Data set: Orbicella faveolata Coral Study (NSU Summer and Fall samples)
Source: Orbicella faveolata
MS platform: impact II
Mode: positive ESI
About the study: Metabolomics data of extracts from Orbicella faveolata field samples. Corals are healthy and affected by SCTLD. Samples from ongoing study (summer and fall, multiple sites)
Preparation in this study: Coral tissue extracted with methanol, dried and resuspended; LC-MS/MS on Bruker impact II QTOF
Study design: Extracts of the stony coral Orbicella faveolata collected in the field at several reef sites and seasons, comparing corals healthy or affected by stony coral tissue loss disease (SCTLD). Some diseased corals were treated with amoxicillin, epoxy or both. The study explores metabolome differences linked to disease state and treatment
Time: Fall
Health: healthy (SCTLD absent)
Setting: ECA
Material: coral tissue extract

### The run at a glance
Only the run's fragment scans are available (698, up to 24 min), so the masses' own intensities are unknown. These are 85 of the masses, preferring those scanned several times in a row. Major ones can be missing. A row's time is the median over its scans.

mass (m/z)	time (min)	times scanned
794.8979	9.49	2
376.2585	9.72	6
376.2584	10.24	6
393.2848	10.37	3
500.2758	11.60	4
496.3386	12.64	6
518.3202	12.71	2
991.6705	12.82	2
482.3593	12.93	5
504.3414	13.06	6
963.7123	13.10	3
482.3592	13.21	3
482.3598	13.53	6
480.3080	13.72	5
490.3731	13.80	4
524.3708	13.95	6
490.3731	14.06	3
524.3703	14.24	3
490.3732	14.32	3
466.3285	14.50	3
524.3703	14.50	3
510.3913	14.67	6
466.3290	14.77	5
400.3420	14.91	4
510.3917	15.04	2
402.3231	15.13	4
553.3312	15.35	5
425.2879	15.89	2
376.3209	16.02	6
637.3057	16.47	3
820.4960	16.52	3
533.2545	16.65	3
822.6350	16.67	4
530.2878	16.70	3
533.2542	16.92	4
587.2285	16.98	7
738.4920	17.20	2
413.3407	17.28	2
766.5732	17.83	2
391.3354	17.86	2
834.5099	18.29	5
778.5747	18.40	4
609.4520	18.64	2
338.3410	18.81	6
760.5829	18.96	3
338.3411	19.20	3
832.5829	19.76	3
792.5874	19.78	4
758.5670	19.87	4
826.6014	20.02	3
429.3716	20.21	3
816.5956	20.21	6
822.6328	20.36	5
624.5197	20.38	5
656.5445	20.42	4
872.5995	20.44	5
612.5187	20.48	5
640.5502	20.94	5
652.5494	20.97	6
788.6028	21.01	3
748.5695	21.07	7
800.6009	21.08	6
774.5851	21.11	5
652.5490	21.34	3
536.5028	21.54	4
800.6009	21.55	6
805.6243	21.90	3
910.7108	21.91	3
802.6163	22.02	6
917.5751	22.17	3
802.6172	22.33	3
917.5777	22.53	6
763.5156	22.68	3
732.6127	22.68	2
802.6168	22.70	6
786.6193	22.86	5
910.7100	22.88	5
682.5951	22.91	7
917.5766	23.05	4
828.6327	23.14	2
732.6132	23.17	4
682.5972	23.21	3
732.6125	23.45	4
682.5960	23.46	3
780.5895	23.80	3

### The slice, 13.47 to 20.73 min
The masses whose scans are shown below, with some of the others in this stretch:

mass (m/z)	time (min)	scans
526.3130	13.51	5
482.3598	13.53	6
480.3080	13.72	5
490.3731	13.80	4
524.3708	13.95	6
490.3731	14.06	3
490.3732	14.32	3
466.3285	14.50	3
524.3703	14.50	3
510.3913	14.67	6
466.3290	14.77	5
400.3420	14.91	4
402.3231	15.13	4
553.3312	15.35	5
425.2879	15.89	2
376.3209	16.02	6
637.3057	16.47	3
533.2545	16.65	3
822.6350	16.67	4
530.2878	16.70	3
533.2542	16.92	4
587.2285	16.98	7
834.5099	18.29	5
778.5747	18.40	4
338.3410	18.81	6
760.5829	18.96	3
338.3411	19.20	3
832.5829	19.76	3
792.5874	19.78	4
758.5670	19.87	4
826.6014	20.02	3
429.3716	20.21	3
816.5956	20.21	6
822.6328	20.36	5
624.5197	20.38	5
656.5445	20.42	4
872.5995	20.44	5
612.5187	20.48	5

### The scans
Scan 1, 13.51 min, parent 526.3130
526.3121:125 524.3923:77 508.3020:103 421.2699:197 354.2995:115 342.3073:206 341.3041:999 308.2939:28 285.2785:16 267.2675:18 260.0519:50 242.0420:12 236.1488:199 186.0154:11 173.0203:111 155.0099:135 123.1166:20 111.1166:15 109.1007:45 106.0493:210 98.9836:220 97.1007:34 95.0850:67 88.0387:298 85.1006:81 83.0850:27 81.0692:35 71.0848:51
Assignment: A weak lead: LPS 18:0, C24H48NO9P, [M+H]+.
Fragment ions: 526.3121 C24H49NO9P+ precursor; 508.3020 C24H47NO8P+ (loss of H2O); 421.2699 C21H42O6P+; 354.2995 C21H40NO3+; 341.3041 C21H41O3+; 260.0519 C6H15NO8P+; 236.1488 C10H22NO5+; 173.0203 C3H10O6P+; 155.0099 C3H8O5P+; 109.1007 C8H13+; 106.0493 C3H8NO3+; 98.9836 H4O4P+; 95.0850 C7H11+; 88.0387 C3H6NO2+; 85.1006 C6H13+; 71.0848 C5H11+

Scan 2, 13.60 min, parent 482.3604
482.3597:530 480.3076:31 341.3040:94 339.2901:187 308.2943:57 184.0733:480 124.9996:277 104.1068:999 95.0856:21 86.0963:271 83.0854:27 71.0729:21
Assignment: Likely the lipid LPC O-16:0 (C24H52NO6P, [M+H]+).
Fragment ions: 482.3597 C24H53NO6P+ precursor; 341.3040 C21H41O3+; 339.2901 C21H39O3+; 124.9996 C2H6O4P+; 104.1068 C5H14NO+; 86.0963 C5H12N+

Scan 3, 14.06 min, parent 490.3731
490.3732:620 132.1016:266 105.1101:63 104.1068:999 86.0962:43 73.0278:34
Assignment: Likely LDGCC 16:0, CCCCCCCCCCCCCCCC(=O)OCC(O)COC(OCC[N+](C)(C)C)C(=O)[O-] or a close isomer (C26H51NO7, [M+H]+).
Fragment ions: 490.3732 C26H52NO7+ precursor; 132.1016 C6H14NO2+; 104.1068 C5H14NO+; 86.0962 C5H12N+

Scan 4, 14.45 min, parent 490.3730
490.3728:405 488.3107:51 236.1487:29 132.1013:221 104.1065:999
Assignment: Likely LDGCC 16:0, CCCCCCCCCCCCCCCC(=O)OCC(O)COC(OCC[N+](C)(C)C)C(=O)[O-] or a close isomer (C26H51NO7, [M+H]+).
Fragment ions: 490.3728 C26H52NO7+ precursor; 132.1013 C6H14NO2+; 104.1065 C5H14NO+

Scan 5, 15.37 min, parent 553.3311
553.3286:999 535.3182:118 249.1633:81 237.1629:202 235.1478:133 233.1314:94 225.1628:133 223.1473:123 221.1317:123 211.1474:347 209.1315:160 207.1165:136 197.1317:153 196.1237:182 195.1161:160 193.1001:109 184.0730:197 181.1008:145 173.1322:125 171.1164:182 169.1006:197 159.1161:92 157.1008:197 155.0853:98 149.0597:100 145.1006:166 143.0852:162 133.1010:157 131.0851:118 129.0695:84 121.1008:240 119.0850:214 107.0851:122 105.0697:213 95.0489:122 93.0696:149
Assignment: Losses from the precursor: H2O to 535.3182. Low-mass fragments fit 173.1322 C13H17+, 171.1164 C13H15+, 169.1006 C13H13+, 159.1161 C12H15+, 157.1008 C12H13+, 155.0853 C12H11+, 145.1006 C11H13+, 143.0852 C11H11+, 133.1010 C10H13+, 131.0851 C10H11+, 129.0695 C10H9+, 121.1008 C9H13+, 119.0850 C9H11+, 107.0851 C8H11+, 105.0697 C8H9+, 95.0489 C6H7O+, 93.0696 C7H9+. Formula candidates: C37H45O4+, score 0.47; C25H49N2O11+, score 0.43. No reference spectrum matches.

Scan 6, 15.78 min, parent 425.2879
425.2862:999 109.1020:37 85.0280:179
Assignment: Ion formula probably C22H42NaO6+. Another ion of the same compound would help confirm this.
Fragment ions: 425.2862 C22H42NaO6+ precursor; 85.0280 C4H5O2+

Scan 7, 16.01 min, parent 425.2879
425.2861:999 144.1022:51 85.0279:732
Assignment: C22H42NaO6+; most likely C22H42O6 as [M+Na]+. No structure assigned. Another ion of the same compound would help confirm this.
Fragment ions: 425.2861 C22H42NaO6+ precursor; 85.0279 C4H5O2+

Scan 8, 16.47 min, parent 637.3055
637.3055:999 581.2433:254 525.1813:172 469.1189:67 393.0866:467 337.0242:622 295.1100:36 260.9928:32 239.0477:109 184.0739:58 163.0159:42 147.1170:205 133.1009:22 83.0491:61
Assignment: Tentatively CC(C)(C)c1ccc(OP2(=O)OCC3(CO2)COP(=O)(Oc2ccc(C(C)(C)C)cc2C(C)(C)C)OC3)c(C(C)(C)C)c1 (C33H50O8P2, [M+H]+).
Chance of each structure for C33H50O8P2 [M+H]+: CC(C)(C)c1ccc(OP2(=O)OCC3(CO2)COP(=O)(Oc2ccc(C(C)(C)C)cc2C(C)(C)C)OC3)c(C(C)(C)C)c1: 0.64; other: 0.36
Fragment ions: 637.3055 C33H51O8P2+ precursor; 581.2433 C29H43O8P2+ (loss of C4H8); 393.0866 C15H23O8P2+; 147.1170 C11H15+; 83.0491 C5H7O+

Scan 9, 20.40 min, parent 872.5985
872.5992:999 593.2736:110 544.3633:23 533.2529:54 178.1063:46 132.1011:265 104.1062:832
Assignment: Ion formula probably C54H82NO8+.
Fragment ions: 872.5992 C54H82NO8+ precursor; 533.2529 C32H37O7+; 178.1063 C7H16NO4+; 132.1011 C6H14NO2+; 104.1062 C5H14NO+

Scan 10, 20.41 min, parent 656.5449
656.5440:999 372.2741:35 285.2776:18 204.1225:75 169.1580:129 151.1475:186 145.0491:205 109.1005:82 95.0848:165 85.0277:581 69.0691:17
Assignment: Low-mass fragments fit 151.1475 C11H19+, 109.1005 C8H13+, 95.0848 C7H11+, 85.0277 C4H5O2+. No confident formula. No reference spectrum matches.

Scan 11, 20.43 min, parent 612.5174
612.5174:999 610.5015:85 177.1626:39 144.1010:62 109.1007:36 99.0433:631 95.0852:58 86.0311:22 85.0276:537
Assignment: Formula candidates: C36H70NO6+, score 0.88. Assuming C36H70NO6+: assigned ions: 177.1626 C13H21+, 109.1007 C8H13+, 99.0433 C5H7O2+, 95.0852 C7H11+, 85.0276 C4H5O2+. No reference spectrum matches.

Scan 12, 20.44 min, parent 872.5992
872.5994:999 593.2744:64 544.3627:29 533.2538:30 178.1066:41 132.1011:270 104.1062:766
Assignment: Ion formula probably C54H82NO8+.
Fragment ions: 872.5994 C54H82NO8+ precursor; 178.1066 C7H16NO4+; 132.1011 C6H14NO2+; 104.1062 C5H14NO+

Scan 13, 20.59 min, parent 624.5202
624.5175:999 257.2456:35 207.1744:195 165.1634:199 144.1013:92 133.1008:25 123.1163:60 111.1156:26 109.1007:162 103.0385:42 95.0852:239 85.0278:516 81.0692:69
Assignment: Formula candidates: C37H70NO6+, score 0.60. Assuming C37H70NO6+: assigned product ions: 257.2456 C16H33O2+, 207.1744 C14H23O+, 165.1634 C12H21+, 133.1008 C10H13+, 123.1163 C9H15+, 111.1156 C8H15+, 109.1007 C8H13+, 103.0385 C4H7O3+, 95.0852 C7H11+, 85.0278 C4H5O2+, 81.0692 C6H9+. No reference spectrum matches.

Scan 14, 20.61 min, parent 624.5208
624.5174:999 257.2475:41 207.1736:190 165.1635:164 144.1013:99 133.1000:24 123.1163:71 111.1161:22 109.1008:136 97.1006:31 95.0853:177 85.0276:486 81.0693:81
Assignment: Low-mass fragments fit 165.1635 C12H21+, 123.1163 C9H15+, 109.1008 C8H13+, 97.1006 C7H13+, 95.0853 C7H11+, 85.0276 C4H5O2+, 81.0693 C6H9+. Formula candidates: C37H70NO6+, score 0.40. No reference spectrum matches.

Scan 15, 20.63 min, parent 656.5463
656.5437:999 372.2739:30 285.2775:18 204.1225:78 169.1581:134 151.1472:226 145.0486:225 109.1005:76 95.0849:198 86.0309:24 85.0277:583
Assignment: Low-mass fragments fit 151.1472 C11H19+, 109.1005 C8H13+, 95.0849 C7H11+, 85.0277 C4H5O2+. No confident formula. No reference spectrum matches.

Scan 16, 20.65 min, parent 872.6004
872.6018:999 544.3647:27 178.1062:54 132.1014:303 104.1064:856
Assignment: Ion formula probably C54H82NO8+.
Fragment ions: 872.6018 C54H82NO8+ precursor; 178.1062 C7H16NO4+; 132.1014 C6H14NO2+; 104.1064 C5H14NO+

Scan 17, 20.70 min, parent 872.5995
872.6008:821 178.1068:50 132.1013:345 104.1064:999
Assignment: Ion formula probably C54H82NO8+.
Fragment ions: 872.6008 C54H82NO8+ precursor; 178.1068 C7H16NO4+; 132.1013 C6H14NO2+; 104.1064 C5H14NO+

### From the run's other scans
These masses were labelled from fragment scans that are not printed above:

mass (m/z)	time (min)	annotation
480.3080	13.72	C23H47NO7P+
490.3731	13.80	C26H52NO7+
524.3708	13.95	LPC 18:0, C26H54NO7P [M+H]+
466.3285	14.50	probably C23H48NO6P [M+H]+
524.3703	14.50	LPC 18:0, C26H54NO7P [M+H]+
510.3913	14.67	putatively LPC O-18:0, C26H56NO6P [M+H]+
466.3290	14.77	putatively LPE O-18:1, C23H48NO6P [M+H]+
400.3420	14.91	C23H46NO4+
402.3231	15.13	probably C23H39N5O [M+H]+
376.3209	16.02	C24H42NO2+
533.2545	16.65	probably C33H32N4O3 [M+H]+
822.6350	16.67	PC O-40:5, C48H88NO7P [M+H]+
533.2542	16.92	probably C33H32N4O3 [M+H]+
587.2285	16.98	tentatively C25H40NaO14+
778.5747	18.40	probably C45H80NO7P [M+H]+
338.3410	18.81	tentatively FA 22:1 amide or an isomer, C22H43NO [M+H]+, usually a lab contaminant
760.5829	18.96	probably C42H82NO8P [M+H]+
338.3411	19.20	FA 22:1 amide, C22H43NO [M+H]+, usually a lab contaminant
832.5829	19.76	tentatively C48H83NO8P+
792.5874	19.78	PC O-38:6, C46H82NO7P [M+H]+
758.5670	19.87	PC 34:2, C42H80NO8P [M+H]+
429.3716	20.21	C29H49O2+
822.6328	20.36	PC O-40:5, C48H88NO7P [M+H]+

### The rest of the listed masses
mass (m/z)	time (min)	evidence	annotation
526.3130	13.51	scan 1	tentatively LPS 18:0, C24H48NO9P [M+H]+
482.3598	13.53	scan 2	likely LPC O-16:0, C24H52NO6P [M+H]+
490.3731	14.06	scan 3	likely LDGCC 16:0 or an isomer, C26H51NO7 [M+H]+
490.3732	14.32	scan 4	likely LDGCC 16:0 or an isomer, C26H51NO7 [M+H]+
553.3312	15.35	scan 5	unassigned
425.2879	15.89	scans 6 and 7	probably C22H42O6 [M+Na]+
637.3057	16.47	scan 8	tentatively CC(C)(C)c1ccc(OP2(=O)OCC3(CO2)COP(=O)(Oc2ccc(C(C)(C)C)cc2C(C)(C)C)OC3)c(C(C)(C)C)c1, C33H50O8P2 [M+H]+, usually a lab contaminant
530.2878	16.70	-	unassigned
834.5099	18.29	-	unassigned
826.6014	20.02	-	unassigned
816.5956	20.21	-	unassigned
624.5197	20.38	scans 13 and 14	unassigned
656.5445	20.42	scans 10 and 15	unassigned
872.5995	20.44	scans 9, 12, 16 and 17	tentatively C54H82NO8+
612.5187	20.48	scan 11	unassigned